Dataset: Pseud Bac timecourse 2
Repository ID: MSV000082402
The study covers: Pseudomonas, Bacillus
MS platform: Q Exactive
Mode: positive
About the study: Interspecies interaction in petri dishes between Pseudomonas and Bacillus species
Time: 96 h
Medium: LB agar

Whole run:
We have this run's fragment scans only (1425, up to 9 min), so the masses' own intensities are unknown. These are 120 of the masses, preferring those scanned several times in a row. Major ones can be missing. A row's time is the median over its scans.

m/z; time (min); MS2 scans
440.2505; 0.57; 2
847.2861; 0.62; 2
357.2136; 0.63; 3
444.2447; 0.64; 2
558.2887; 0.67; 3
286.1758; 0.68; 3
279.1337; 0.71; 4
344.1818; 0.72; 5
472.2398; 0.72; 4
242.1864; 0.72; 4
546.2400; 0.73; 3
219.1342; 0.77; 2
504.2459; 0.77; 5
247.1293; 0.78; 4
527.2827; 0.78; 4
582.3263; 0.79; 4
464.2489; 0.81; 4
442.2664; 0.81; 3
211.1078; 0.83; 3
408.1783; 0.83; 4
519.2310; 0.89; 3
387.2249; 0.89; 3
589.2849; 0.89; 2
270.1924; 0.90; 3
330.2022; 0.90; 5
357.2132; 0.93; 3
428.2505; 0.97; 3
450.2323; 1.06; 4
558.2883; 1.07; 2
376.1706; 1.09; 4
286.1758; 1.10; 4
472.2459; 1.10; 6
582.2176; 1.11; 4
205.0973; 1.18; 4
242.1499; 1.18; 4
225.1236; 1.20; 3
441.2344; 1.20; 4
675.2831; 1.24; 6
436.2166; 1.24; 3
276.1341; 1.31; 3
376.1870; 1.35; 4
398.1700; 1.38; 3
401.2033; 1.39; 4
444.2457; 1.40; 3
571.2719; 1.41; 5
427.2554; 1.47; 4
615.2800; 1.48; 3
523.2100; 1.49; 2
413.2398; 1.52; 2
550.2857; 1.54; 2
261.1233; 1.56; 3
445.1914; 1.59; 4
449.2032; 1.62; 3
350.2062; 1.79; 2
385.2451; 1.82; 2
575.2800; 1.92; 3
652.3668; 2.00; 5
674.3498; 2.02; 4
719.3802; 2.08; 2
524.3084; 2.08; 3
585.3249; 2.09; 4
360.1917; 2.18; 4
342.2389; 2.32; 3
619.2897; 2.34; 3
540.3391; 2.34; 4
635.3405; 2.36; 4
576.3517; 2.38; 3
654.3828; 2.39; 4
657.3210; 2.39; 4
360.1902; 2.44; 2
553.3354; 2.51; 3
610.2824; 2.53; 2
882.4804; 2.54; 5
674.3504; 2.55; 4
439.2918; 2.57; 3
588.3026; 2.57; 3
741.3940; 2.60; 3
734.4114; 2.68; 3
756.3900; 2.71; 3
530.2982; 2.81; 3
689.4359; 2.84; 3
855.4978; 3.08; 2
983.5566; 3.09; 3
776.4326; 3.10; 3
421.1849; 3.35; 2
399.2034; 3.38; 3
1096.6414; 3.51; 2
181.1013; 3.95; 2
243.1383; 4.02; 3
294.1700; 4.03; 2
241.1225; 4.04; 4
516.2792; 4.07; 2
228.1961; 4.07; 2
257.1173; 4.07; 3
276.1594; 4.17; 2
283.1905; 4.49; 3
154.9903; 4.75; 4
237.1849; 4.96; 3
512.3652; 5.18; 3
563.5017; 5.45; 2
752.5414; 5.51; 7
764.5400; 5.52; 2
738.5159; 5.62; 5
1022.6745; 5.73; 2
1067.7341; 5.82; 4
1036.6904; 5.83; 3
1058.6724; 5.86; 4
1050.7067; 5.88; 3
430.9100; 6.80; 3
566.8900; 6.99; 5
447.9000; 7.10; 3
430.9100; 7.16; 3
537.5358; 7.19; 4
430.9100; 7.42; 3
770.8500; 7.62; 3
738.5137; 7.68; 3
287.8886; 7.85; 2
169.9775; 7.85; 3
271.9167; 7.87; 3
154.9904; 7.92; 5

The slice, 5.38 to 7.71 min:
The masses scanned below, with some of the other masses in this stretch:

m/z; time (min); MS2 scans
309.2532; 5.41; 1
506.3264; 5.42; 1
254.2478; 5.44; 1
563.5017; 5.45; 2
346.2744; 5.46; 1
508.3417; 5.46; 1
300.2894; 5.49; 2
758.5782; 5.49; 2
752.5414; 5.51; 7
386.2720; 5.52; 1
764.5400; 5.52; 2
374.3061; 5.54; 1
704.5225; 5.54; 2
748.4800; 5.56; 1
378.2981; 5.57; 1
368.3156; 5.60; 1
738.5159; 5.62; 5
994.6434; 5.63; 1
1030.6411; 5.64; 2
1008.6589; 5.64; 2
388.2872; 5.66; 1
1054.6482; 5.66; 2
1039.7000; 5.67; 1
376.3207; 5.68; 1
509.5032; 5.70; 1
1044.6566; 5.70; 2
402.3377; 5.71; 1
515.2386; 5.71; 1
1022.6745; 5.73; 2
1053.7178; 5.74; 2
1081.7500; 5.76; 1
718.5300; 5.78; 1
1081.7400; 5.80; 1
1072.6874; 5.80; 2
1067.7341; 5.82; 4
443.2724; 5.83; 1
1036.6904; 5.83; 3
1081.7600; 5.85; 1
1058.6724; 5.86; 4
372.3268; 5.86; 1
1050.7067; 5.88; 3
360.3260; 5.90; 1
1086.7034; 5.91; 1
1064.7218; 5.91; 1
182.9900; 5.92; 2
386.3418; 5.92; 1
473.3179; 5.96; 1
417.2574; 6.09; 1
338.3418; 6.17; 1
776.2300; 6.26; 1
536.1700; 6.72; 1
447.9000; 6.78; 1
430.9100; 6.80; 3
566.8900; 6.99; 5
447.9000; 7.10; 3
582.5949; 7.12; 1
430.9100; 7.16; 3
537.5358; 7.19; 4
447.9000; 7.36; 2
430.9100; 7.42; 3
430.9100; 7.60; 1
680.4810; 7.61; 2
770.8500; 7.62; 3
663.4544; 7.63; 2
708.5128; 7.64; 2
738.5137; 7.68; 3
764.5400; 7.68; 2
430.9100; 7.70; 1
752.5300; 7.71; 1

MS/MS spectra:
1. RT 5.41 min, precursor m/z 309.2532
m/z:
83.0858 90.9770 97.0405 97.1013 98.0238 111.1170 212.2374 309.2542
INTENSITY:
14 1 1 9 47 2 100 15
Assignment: Candidate ion formulas, none certain: C18H33N2O2+ 0.88. If C18H33N2O2+: assigned product ions: 212.2374 C14H30N+, 98.0238 C4H4NO2+, 97.1013 C7H13+, 83.0858 C6H11+.

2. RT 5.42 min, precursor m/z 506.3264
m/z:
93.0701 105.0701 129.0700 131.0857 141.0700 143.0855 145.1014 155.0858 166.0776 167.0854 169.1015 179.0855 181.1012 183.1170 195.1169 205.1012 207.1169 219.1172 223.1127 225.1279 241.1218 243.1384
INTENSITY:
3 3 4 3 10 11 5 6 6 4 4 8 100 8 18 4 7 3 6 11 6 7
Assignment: Tentative composition C32H44NO4+.
Peak assignments: 129.0700 C10H9+; 141.0700 C11H9+; 143.0855 C11H11+; 145.1014 C11H13+; 155.0858 C12H11+; 169.1015 C13H13+; 179.0855 C14H11+; 181.1012 C14H13+; 183.1170 C14H15+; 195.1169 C15H15+; 205.1012 C16H13+; 207.1169 C16H15+; 223.1127 C16H15O+; 225.1279 C16H17O+; 241.1218 C16H17O2+; 243.1384 C16H19O2+

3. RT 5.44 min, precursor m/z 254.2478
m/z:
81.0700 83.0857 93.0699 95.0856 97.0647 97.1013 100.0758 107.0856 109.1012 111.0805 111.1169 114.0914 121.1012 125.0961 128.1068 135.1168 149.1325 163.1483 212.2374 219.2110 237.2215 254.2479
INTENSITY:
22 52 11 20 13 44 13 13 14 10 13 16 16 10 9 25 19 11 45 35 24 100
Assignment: Ion formula C16H32NO+; adduct and structure open.
Peak assignments: 81.0700 C6H9+ loss of C10H23NO; 83.0857 C6H11+ loss of C10H21NO; 93.0699 C7H9+; 95.0856 C7H11+ loss of C9H21NO; 97.0647 C6H9O+ loss of C10H23N; 97.1013 C7H13+ loss of C9H19NO; 100.0758 C5H10NO+ loss of C11H22; 107.0856 C8H11+; 109.1012 C8H13+ loss of C8H19NO; 111.0805 C7H11O+ loss of C9H21N; 111.1169 C8H15+ loss of C8H17NO; 114.0914 C6H12NO+ loss of C10H20; 121.1012 C9H13+; 125.0961 C8H13O+ loss of C8H19N; 128.1068 C7H14NO+ loss of C9H18; 135.1168 C10H15+; 212.2374 C14H30N+ loss of C2H2O; 219.2110 C16H27+ loss of H2O + NH3; 237.2215 C16H29O+ loss of NH3; 254.2479 precursor

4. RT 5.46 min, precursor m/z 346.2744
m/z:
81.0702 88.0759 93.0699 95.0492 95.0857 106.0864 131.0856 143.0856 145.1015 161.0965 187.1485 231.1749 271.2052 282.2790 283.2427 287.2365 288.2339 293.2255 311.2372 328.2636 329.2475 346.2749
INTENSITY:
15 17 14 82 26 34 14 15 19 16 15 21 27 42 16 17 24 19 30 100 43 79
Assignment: Ion formula C22H36NO2+; adduct and structure open.
Peak assignments: 81.0702 C6H9+; 88.0759 C4H10NO+; 93.0699 C7H9+; 95.0492 C6H7O+; 95.0857 C7H11+; 106.0864 C4H12NO2+; 131.0856 C10H11+; 143.0856 C11H11+; 145.1015 C11H13+; 161.0965 C11H13O+ loss of C11H23NO; 187.1485 C14H19+ loss of C8H17NO2; 231.1749 C16H23O+ loss of C6H13NO; 271.2052 C19H27O+ loss of C3H9NO; 283.2427 C21H31+ loss of CH5NO2; 287.2365 C20H31O+ loss of C2H5NO; 293.2255 C22H29+ loss of 2 H2O + NH3; 311.2372 C22H31O+ loss of H2O + NH3; 328.2636 C22H34NO+ loss of H2O; 329.2475 C22H33O2+ loss of NH3; 346.2749 precursor

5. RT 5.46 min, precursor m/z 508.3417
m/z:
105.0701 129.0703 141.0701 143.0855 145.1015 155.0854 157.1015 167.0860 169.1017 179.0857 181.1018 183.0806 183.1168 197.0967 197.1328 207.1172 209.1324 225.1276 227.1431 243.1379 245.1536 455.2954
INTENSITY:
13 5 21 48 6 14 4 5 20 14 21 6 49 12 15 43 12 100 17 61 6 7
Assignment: C32H46NO4+; most likely C32H42O4 as [M+NH4]+. No structure assigned.
Peak assignments: 105.0701 C8H9+; 129.0703 C10H9+; 141.0701 C11H9+; 143.0855 C11H11+; 145.1015 C11H13+; 155.0854 C12H11+; 157.1015 C12H13+; 167.0860 C13H11+; 169.1017 C13H13+; 179.0857 C14H11+; 181.1018 C14H13+; 183.0806 C13H11O+; 183.1168 C14H15+; 197.0967 C14H13O+; 197.1328 C15H17+; 207.1172 C16H15+; 209.1324 C16H17+; 225.1276 C16H17O+; 227.1431 C16H19O+; 243.1379 C16H19O2+; 245.1536 C16H21O2+; 455.2954 C32H39O2+ loss of 2 H2O + NH3

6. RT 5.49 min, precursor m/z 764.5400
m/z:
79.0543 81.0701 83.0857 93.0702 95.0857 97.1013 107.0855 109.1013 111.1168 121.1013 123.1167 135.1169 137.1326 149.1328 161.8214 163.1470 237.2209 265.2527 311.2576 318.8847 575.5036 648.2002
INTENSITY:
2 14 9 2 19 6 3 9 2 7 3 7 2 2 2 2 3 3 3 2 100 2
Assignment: [M+NH4]+ of PG 34:2, C40H75O10P (rule-based lipid annotation). Sum composition; the individual chains are not resolved.
Peak assignments: 81.0701 C6H9+; 83.0857 C6H11+; 95.0857 C7H11+; 97.1013 C7H13+; 109.1013 C8H13+; 121.1013 C9H13+; 135.1169 C10H15+; 575.5036 C37H67O4+

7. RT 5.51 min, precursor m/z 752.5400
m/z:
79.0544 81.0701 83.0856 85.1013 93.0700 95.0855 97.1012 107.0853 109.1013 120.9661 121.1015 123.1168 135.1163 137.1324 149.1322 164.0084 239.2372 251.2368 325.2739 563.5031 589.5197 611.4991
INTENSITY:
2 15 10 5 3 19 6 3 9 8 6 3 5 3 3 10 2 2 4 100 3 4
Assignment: PG 33:1, C39H75O10P, [M+NH4]+; phosphatidylglycerol (or its isomer BMP) by its class-specific fragments. Only the total of carbons and double bonds is known.
Peak assignments: 81.0701 C6H9+; 83.0856 C6H11+; 85.1013 C6H13+; 95.0855 C7H11+; 97.1012 C7H13+; 109.1013 C8H13+; 121.1015 C9H13+; 135.1163 C10H15+; 325.2739 C20H37O3+; 563.5031 C36H67O4+; 611.4991 C33H72O7P+ loss of C6H7NO3

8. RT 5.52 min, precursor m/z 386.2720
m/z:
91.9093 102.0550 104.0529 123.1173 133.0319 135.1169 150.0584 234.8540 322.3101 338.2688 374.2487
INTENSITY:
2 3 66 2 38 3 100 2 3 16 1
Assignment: C21H39NO3S, seen as [M+H]+: FA 16:1 amide of methionine. Double-bond position and branching are not determined.
Peak assignments: 104.0529 C4H10NS+; 123.1173 C9H15+; 133.0319 C5H9O2S+; 150.0584 C5H12NO2S+; 338.2688 C20H36NO3+ loss of CH4S

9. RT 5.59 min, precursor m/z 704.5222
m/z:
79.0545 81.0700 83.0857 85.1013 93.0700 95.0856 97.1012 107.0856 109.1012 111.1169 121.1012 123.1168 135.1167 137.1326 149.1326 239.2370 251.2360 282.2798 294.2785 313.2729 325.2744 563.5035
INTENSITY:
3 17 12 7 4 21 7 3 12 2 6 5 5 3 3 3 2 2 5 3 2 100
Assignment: [M+H]+ of PE 33:1, C38H74NO8P (rule-based lipid annotation).
Peak assignments: 81.0700 C6H9+; 83.0857 C6H11+; 85.1013 C6H13+; 93.0700 C7H9+; 95.0856 C7H11+; 97.1012 C7H13+; 109.1012 C8H13+; 121.1012 C9H13+; 123.1168 C9H15+; 135.1167 C10H15+; 294.2785 C19H36NO+; 563.5035 C36H67O4+ loss of C2H8NO4P

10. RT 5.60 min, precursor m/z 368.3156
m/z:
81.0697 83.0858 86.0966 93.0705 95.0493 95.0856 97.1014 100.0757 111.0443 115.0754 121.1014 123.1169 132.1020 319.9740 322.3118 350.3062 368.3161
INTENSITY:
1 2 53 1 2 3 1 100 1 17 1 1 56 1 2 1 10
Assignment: Level 3: related to the [M+H-H2O]+ ion of 3-hydroxytetradecanoyl leucine, CCCCCCCCCCCC(O)CC(=O)NC(CC(C)C)C(=O)O, with +C2H4 (+28.0313 Da). That gives C22H42NO3+. Most simply C2H4 more (chain two carbons longer, or two methyls), position undetermined. Treat the relationship as a lead only.
Peak assignments: 81.0697 C6H9+; 83.0858 C6H11+; 86.0966 C5H12N+; 93.0705 C7H9+; 95.0856 C7H11+; 97.1014 C7H13+; 100.0757 C5H10NO+; 115.0754 C6H11O2+; 121.1014 C9H13+; 123.1169 C9H15+; 132.1020 C6H14NO2+; 322.3118 C21H40NO+ loss of CH2O2; 368.3161 precursor

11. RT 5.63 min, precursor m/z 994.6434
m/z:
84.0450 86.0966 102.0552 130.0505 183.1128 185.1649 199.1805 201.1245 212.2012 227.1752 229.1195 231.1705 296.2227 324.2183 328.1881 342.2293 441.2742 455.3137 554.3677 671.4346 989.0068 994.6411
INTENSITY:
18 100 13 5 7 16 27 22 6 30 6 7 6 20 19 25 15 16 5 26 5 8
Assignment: Level 3: related to the [M+H]+ ion of Surfactin A, CC(C)CCCCCCCC1CC(=O)NC(CCC(=O)O)C(=O)NC(CC(C)C)C(=O)NC(CC(C)C)C(=O)NC(C(C)C)C(=O)NC(CC(=O)O)C(=O)NC(CC(C)C)C(=O)NC(CC(C)C)C(=O)O1, with -CH2 (-14.0157 Da). That gives C50H87N7O13 ([M+H]+). Most simply one CH2 fewer (demethylated form or lower homolog), position undetermined. The formula is firmer than the structure.
Peak assignments: 84.0450 C4H6NO+; 86.0966 C5H12N+; 102.0552 C4H8NO2+; 130.0505 C5H8NO3+; 183.1128 C9H15N2O2+; 185.1649 C10H21N2O+; 199.1805 C11H23N2O+; 212.2012 C13H26NO+; 227.1752 C12H23N2O2+; 229.1195 C11H13N6+; 231.1705 C11H23N2O3+; 296.2227 C17H30NO3+; 342.2293 C19H28N5O+; 441.2742 C26H37N2O4+; 994.6411 precursor

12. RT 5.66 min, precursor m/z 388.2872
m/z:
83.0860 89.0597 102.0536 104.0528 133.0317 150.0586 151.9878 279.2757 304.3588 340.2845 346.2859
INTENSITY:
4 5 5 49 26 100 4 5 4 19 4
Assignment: [M+H]+, C21H41NO3S, CCCCCCCCCCCCCCCC(=O)NC(CCSC)C(=O)O, Met-C16:0 [level 2] Branching and double-bond position are not determined by this spectrum.
Peak assignments: 83.0860 C6H11+; 104.0528 C4H10NS+; 133.0317 C5H9O2S+; 150.0586 C5H12NO2S+; 340.2845 C20H38NO3+ loss of CH4S

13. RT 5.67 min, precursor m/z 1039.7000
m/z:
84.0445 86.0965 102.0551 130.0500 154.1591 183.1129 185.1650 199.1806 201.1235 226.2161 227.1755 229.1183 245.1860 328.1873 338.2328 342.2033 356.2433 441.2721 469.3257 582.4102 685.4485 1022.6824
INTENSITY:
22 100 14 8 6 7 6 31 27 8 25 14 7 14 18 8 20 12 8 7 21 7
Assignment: Surfactin B, CC(C)CCCCCCCCC1CC(=O)NC(CCC(=O)O)C(=O)NC(CC(C)C)C(=O)NC(CC(C)C)C(=O)NC(C(C)C)C(=O)NC(CC(=O)O)C(=O)NC(CC(C)C)C(=O)NC(CC(C)C)C(=O)O1 or a close isomer (C52H91N7O13, [M+NH4]+).
Peak assignments: 84.0445 C4H6NO+; 86.0965 C5H12N+; 102.0551 C4H8NO2+; 130.0500 C5H8NO3+; 154.1591 C10H20N+; 183.1129 C9H15N2O2+; 185.1650 C10H21N2O+; 199.1806 C11H23N2O+; 201.1235 C9H17N2O3+; 226.2161 C14H28NO+; 227.1755 C12H23N2O2+; 229.1183 C10H17N2O4+; 245.1860 C12H25N2O3+
Candidates for C52H91N7O13 [M+NH4]+, with the chance of each: Surfactin B, CC(C)CCCCCCCCC1CC(=O)NC(CCC(=O)O)C(=O)NC(CC(C)C)C(=O)NC(CC(C)C)C(=O)NC(C(C)C)C(=O)NC(CC(=O)O)C(=O)NC(CC(C)C)C(=O)NC(CC(C)C)C(=O)O1 (17%); Surfactin, CCCCCCCCCCCC1CC(=O)NC(CCC(=O)O)C(=O)NC(CC(C)C)C(=O)NC(CC(C)C)C(=O)NC(C(C)C)C(=O)NC(CC(=O)O)C(=O)NC(CC(C)C)C(=O)NC(CC(C)C)C(=O)O1 (9%); CCC(C)C1NC(=O)C(CC(C)C)NC(=O)C(CC(=O)O)NC(=O)C(C(C)C)NC(=O)C(CC(C)C)NC(=O)C(CC(C)C)NC(=O)C(CCC(=O)O)NC(=O)CC(CCCCCCCCC(C)C)OC1=O (6%); CCC(C)CCCCCCCC1CC(=O)NC(CCC(=O)O)C(=O)NC(CC(C)C)C(=O)NC(CC(C)C)C(=O)NC(C(C)C)C(=O)NC(CC(=O)O)C(=O)NC(CC(C)C)C(=O)NC(CC(C)C)C(=O)O1 (4%); not listed (64%)

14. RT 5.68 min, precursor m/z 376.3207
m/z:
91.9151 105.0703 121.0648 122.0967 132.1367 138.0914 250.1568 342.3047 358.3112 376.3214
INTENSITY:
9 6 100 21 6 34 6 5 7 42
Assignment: [M+H]+ of C24H41NO2; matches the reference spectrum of CCCCCCCCCCCCCCCC(=O)NCCc1ccc(O)cc1. Chain, branch and double-bond positions are not determined.
Peak assignments: 105.0703 C8H9+; 121.0648 C8H9O+; 122.0967 C8H12N+; 138.0914 C8H12NO+; 358.3112 C24H40NO+ loss of H2O; 376.3214 precursor

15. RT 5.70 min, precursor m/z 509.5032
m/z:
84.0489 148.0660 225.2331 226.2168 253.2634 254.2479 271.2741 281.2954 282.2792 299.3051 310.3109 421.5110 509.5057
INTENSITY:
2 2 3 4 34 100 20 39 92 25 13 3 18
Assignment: C32H65N2O2+; most likely C32H64N2O2 as [M+H]+. No structure assigned.
Peak assignments: 226.2168 C14H28NO+; 253.2634 C16H33N2+; 254.2479 C16H32NO+; 271.2741 C16H35N2O+; 281.2954 C18H37N2+; 282.2792 C18H36NO+; 299.3051 C18H39N2O+; 310.3109 C20H40NO+ loss of C12H25NO; 509.5057 precursor
Candidates for C32H64N2O2 [M+H]+, with the chance of each: N-[2-(tetradecanoylamino)ethyl]hexadecanamide, CCCCCCCCCCCCCCCC(=O)NCCNC(=O)CCCCCCCCCCCCC (50%); not listed (50%)

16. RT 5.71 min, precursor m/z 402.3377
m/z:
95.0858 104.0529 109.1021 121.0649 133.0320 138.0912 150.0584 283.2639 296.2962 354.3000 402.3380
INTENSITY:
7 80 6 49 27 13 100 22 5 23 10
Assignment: Tentative composition C26H44NO2+. Much of the strong signal is not assigned to this ion.

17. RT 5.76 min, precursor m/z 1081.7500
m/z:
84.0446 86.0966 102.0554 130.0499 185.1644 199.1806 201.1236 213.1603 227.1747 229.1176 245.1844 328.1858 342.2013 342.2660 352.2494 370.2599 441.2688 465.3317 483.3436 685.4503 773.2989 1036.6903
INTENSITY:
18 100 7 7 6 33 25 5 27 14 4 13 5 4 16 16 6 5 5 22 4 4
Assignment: C55H101N8O13+; most likely C55H97N7O13 as [M+NH4]+. No structure assigned.
Peak assignments: 84.0446 C4H6NO+; 86.0966 C5H12N+; 102.0554 C4H8NO2+; 130.0499 C5H8NO3+; 185.1644 C10H21N2O+; 199.1806 C11H23N2O+; 201.1236 C9H17N2O3+; 213.1603 C11H21N2O2+; 227.1747 C12H23N2O2+; 229.1176 C10H17N2O4+; 342.2660 C20H32N5+; 1036.6903 C53H94N7O13+ loss of C2H7N

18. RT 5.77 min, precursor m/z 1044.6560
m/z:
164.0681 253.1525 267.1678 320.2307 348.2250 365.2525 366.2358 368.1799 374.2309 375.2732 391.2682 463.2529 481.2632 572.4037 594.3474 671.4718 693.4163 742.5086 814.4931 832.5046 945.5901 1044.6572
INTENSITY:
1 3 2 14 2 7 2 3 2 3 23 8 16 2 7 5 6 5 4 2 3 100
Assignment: Comes out with scan 13, and the two masses fit one molecule, C52H91N7O13, as [M+NH4]+ there and [M+Na]+ here. [M+Na]+ of C52H91N7O13. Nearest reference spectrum Surfactin B, CC(C)CCCCCCCCC1CC(=O)NC(CCC(=O)O)C(=O)NC(CC(C)C)C(=O)NC(CC(C)C)C(=O)NC(C(C)C)C(=O)NC(CC(=O)O)C(=O)NC(CC(C)C)C(=O)NC(CC(C)C)C(=O)O1; the fit is partial, so an isomer is as likely. The spectrum does not place double bonds or branches.
Peak assignments: 267.1678 C12H24N2NaO3+; 1044.6572 precursor

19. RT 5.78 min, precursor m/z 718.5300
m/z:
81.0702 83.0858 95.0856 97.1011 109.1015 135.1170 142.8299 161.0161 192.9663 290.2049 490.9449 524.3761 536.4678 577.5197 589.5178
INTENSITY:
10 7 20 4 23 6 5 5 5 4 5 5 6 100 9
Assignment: Tentative composition C39H75NO8P+. The selected precursor is its M+2 isotope peak.

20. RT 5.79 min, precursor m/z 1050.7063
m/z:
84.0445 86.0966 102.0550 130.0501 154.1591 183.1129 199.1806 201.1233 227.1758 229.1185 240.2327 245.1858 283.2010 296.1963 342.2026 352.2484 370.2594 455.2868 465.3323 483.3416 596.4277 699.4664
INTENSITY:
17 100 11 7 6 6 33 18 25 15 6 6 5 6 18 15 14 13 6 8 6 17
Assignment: C54H96N7O13+; most likely C54H95N7O13 as [M+H]+. No structure assigned. Class: Peptidomimetics.
Peak assignments: 84.0445 C4H6NO+; 86.0966 C5H12N+; 102.0550 C4H8NO2+; 130.0501 C5H8NO3+; 154.1591 C10H20N+; 183.1129 C9H15N2O2+; 199.1806 C11H23N2O+; 201.1233 C9H17N2O3+; 227.1758 C12H23N2O2+; 229.1185 C10H17N2O4+; 240.2327 C15H30NO+; 245.1858 C12H25N2O3+; 283.2010 C15H27N2O3+; 296.1963 C15H26N3O3+
Candidates for C54H95N7O13 [M+H]+, with the chance of each: CC(C)CCCCCCCCCC1CC(=O)NC(CCC(=O)O)C(=O)NC(CC(C)C)C(=O)NC(CC(C)C)C(=O)NC(CC(C)C)C(=O)NC(CC(=O)O)C(=O)NC(CC(C)C)C(=O)NC(CC(C)C)C(=O)O1 (in silico) (19%); [Ile4,7]Surfactin, CCCCCCCCCCCCC1CC(=O)NC(CCC(=O)O)C(=O)NC(CC(C)C)C(=O)NC(CC(C)C)C(=O)NC(C(C)CC)C(=O)NC(CC(=O)O)C(=O)NC(CC(C)C)C(=O)NC(C(C)CC)C(=O)O1 (3%); not listed (78%)

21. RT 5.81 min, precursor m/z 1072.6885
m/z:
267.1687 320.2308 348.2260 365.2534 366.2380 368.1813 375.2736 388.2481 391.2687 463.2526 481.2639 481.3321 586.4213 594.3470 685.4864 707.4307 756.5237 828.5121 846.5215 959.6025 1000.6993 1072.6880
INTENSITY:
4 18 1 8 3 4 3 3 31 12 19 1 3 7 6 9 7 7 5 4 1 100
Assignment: Comes out with scan 20, and the two masses fit one molecule, C54H95N7O13, as [M+H]+ there and [M+Na]+ here. Surfactin D, CC(C)CCCCCCCCCCC1CC(=O)NC(CCC(=O)O)C(=O)NC(CC(C)C)C(=O)NC(CC(C)C)C(=O)NC(C(C)C)C(=O)NC(CC(=O)O)C(=O)NC(CC(C)C)C(=O)NC(CC(C)C)C(=O)O1 or a close isomer (C54H95N7O13, [M+Na]+). Class: Peptidomimetics.
Peak assignments: 267.1687 C12H24N2NaO3+; 320.2308 C16H31N3NaO2+; 348.2260 C17H31N3NaO3+; 959.6025 C48H84N6NaO12+ loss of C6H11NO; 1072.6880 precursor
Candidates for C54H95N7O13 [M+Na]+, with the chance of each: Surfactin D, CC(C)CCCCCCCCCCC1CC(=O)NC(CCC(=O)O)C(=O)NC(CC(C)C)C(=O)NC(CC(C)C)C(=O)NC(C(C)C)C(=O)NC(CC(=O)O)C(=O)NC(CC(C)C)C(=O)NC(CC(C)C)C(=O)O1 (35%); CCC(C)CCCCCCCCC1CC(=O)NC(CCC(=O)OC)C(=O)NC(CC(C)C)C(=O)NC(CC(C)C)C(=O)NC(C(C)C)C(=O)NC(CC(=O)O)C(=O)NC(CC(C)C)C(=O)NC(CC(C)C)C(=O)O1 (9%); CCCC1NC(=O)C(CCC(=O)O)NC(=O)CC(CCCCCCCCCCCC(C)C)OC(=O)C(C(C)C)NC(=O)C(CC(C)C)NC(=O)C(CC(=O)O)NC(=O)C(CC(C)C)NC(=O)C(CC(C)C)NC1=O (7%); CCC(C)C1NC(=O)C(CC(C)C)NC(=O)C(CC(=O)O)NC(=O)C(C(C)C)NC(=O)C(CC(C)C)NC(=O)C(CC(C)C)NC(=O)C(CCC(=O)O)NC(=O)CC(CCCCCCCCCCC(C)C)OC1=O (in silico) (4%); CCC(C)CCCCCCCCC1CC(=O)NC(CCC(=O)OC)C(=O)NC(CC(C)C)C(=O)NC(CC(C)C)C(=O)NC(C(C)C)C(=O)NC(CC(=O)O)C(=O)NC(CC(C)C)C(=O)NC(C(C)CC)C(=O)O1 (4%); not listed (41%)

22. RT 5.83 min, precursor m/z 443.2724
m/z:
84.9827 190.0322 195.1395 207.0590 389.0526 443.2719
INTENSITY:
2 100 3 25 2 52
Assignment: Candidate ion formulas, none certain: C26H39N2O2S+ 0.17.

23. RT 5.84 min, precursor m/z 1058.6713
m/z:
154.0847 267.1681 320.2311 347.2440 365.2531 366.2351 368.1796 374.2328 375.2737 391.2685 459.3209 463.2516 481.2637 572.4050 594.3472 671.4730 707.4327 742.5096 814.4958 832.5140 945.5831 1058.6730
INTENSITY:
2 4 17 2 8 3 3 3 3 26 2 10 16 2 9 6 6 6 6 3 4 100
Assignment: C53H93N7NaO13+; most likely C53H93N7O13 as [M+Na]+. No structure assigned.
Peak assignments: 267.1681 C12H24N2NaO3+; 320.2311 C16H31N3NaO2+; 832.5140 C40H71N7NaO10+; 945.5831 C50H81N4O13+; 1058.6730 precursor

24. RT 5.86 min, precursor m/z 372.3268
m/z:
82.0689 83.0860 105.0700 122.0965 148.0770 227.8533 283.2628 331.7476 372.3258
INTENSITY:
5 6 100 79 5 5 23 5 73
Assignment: C25H42NO+; most likely C25H41NO as [M+H]+. No structure assigned.
Peak assignments: 83.0860 C6H11+; 105.0700 C8H9+; 122.0965 C8H12N+; 372.3258 precursor

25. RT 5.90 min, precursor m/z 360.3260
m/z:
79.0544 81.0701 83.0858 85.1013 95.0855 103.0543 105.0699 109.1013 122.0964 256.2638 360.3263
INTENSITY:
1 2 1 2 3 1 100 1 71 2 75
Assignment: C24H42NO+; most likely C24H41NO as [M+H]+. No structure assigned.
Peak assignments: 105.0699 C8H9+; 122.0964 C8H12N+; 360.3263 precursor

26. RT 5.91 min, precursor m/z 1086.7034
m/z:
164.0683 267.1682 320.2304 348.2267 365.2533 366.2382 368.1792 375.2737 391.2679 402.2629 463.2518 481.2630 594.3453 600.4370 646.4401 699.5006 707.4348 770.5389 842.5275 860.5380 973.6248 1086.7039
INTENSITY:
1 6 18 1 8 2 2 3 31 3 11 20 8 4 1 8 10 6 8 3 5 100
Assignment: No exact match. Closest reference: Surfactin B, CC(C)CCCCCCCCC1CC(=O)NC(CCC(=O)O)C(=O)NC(CC(C)C)C(=O)NC(CC(C)C)C(=O)NC(C(C)C)C(=O)NC(CC(=O)O)C(=O)NC(CC(C)C)C(=O)NC(CC(C)C)C(=O)O1 ([M+Na]+ 1044.6567), shifted by +42.0470 (+C3H6). Ion C55H97N7NaO13+, neutral C55H97N7O13. Reads as C3H6 more (longer chain).
Peak assignments: 267.1682 C12H24N2NaO3+; 348.2267 C17H31N3NaO3+; 1086.7039 precursor

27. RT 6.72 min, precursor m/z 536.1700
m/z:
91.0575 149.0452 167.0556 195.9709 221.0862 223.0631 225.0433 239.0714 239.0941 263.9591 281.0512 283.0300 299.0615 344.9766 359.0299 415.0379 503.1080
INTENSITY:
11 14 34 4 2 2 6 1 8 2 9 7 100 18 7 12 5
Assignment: Likely siloxane background ion.

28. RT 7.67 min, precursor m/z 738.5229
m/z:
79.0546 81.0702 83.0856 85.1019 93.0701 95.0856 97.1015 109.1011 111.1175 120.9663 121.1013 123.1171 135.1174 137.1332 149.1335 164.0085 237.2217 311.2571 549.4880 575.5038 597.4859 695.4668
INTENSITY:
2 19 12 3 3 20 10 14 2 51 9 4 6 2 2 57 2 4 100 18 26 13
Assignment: Fragments with one fitting formula: 135.1174 C10H15+, 121.1013 C9H13+, 109.1011 C8H13+, 97.1015 C7H13+, 95.0856 C7H11+, 83.0856 C6H11+, 81.0702 C6H9+.

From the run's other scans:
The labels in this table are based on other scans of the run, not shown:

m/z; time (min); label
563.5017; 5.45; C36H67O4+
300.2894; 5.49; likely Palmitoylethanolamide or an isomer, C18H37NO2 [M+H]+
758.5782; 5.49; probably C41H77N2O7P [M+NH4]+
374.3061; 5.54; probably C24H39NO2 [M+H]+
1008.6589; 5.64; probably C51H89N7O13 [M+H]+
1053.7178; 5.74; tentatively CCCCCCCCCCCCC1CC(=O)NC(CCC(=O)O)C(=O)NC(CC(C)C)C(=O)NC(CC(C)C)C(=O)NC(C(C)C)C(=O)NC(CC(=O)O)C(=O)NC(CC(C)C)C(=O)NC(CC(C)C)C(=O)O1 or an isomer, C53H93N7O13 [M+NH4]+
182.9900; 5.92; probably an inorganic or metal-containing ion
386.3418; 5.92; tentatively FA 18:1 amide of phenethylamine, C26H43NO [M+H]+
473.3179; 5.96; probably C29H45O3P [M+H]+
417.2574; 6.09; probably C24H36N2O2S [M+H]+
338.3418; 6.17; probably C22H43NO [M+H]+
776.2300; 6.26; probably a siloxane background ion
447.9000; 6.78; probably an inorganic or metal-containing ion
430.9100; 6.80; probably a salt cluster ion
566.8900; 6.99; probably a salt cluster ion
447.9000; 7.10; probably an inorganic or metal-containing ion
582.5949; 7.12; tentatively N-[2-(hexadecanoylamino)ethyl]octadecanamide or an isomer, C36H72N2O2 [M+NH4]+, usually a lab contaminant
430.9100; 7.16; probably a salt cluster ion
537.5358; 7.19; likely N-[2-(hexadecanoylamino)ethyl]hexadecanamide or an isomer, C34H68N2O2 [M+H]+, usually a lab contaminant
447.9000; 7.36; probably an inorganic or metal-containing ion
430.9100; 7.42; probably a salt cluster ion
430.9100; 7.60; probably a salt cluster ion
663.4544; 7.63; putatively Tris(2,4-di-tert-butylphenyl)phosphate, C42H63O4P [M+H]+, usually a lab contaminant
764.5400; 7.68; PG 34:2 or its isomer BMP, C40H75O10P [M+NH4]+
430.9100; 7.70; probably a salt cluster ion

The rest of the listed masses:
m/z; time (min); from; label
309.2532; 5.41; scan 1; unlabelled
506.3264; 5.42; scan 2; tentatively C32H44NO4+
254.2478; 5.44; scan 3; C16H32NO+
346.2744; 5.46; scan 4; C22H36NO2+
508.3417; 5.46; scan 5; probably C32H42O4 [M+NH4]+
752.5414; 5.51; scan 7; PG 33:1 or its isomer BMP, C39H75O10P [M+NH4]+
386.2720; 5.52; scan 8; putatively FA 16:1 amide of methionine, C21H39NO3S [M+H]+
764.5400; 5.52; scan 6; PG 34:2 or its isomer BMP, C40H75O10P [M+NH4]+
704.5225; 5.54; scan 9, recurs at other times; PE 33:1, C38H74NO8P [M+H]+ (perhaps background, or a peak's tail)
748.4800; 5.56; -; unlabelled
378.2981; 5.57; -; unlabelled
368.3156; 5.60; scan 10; C22H42NO3+
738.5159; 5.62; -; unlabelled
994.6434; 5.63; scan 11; probably C50H87N7O13 [M+H]+
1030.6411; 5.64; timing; probably [M+Na]+ of the molecule that gives 1008.6589 (C51H89N7O13)
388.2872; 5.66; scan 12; putatively Met-C16:0 or an isomer, C21H41NO3S [M+H]+
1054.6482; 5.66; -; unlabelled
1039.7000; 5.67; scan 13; Surfactin B or an isomer, C52H91N7O13 [M+NH4]+
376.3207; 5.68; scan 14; putatively CCCCCCCCCCCCCCCC(=O)NCCc1ccc(O)cc1 or an isomer, C24H41NO2 [M+H]+
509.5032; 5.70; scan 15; probably C32H64N2O2 [M+H]+
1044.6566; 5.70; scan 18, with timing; probably [M+Na]+ of the molecule that gives 1039.7000 (Surfactin B or an isomer)
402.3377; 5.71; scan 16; tentatively C26H44NO2+ (the spectrum may be mixed)
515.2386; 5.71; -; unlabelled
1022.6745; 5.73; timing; probably [M+H]+ of the molecule that gives 1039.7000 (Surfactin B or an isomer)
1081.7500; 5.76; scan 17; probably C55H97N7O13 [M+NH4]+
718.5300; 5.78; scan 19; perhaps an isotope peak of C39H75NO8P+
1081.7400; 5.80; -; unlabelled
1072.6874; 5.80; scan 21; Surfactin D or an isomer, C54H95N7O13 [M+Na]+
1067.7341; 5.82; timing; probably [M+NH4]+ of the molecule that gives 1072.6874 (Surfactin D or an isomer)
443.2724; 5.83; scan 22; unlabelled
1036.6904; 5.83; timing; probably [M+H]+ of the molecule that gives 1058.6724 (C53H93N7O13)
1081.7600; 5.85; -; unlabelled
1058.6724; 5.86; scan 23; probably C53H93N7O13 [M+Na]+
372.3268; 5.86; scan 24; probably C25H41NO [M+H]+
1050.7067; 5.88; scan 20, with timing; probably [M+H]+ of the molecule that gives 1072.6874 (Surfactin D or an isomer)
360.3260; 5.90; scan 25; probably C24H41NO [M+H]+
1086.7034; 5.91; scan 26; probably C55H97N7O13 [M+Na]+
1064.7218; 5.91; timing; probably [M+H]+ of the molecule that gives 1086.7034 (C55H97N7O13)
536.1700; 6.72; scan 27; probably a siloxane background ion
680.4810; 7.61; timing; probably [M+NH4]+ of the molecule that gives 663.4544 (putatively Tris(2,4-di-tert-butylphenyl)phosphate), usually a lab contaminant
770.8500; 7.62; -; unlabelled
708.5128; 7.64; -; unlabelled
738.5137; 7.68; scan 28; unlabelled
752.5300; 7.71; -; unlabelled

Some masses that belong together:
- At 5.64 min, 2 masses probably come from one molecule, C51H89N7O13: 1008.6589 [M+H]+ and 1030.6411 [M+Na]+.
- At 5.67 min, 3 masses probably come from one molecule, Surfactin B or an isomer (C52H91N7O13): 1039.7000 [M+NH4]+, 1022.6745 [M+H]+ and 1044.6566 [M+Na]+.
- At 5.80 min, 3 masses probably come from one molecule, Surfactin D or an isomer (C54H95N7O13): 1072.6874 [M+Na]+, 1050.7067 [M+H]+ and 1067.7341 [M+NH4]+.
- At 5.86 min, 2 masses probably come from one molecule, C53H93N7O13: 1058.6724 [M+Na]+ and 1036.6904 [M+H]+.
- At 5.91 min, 2 masses probably come from one molecule, C55H97N7O13: 1086.7034 [M+Na]+ and 1064.7218 [M+H]+.
- At 7.63 min, 2 masses probably come from one molecule, putatively Tris(2,4-di-tert-butylphenyl)phosphate (C42H63O4P), usually a lab contaminant: 663.4544 [M+H]+ and 680.4810 [M+NH4]+.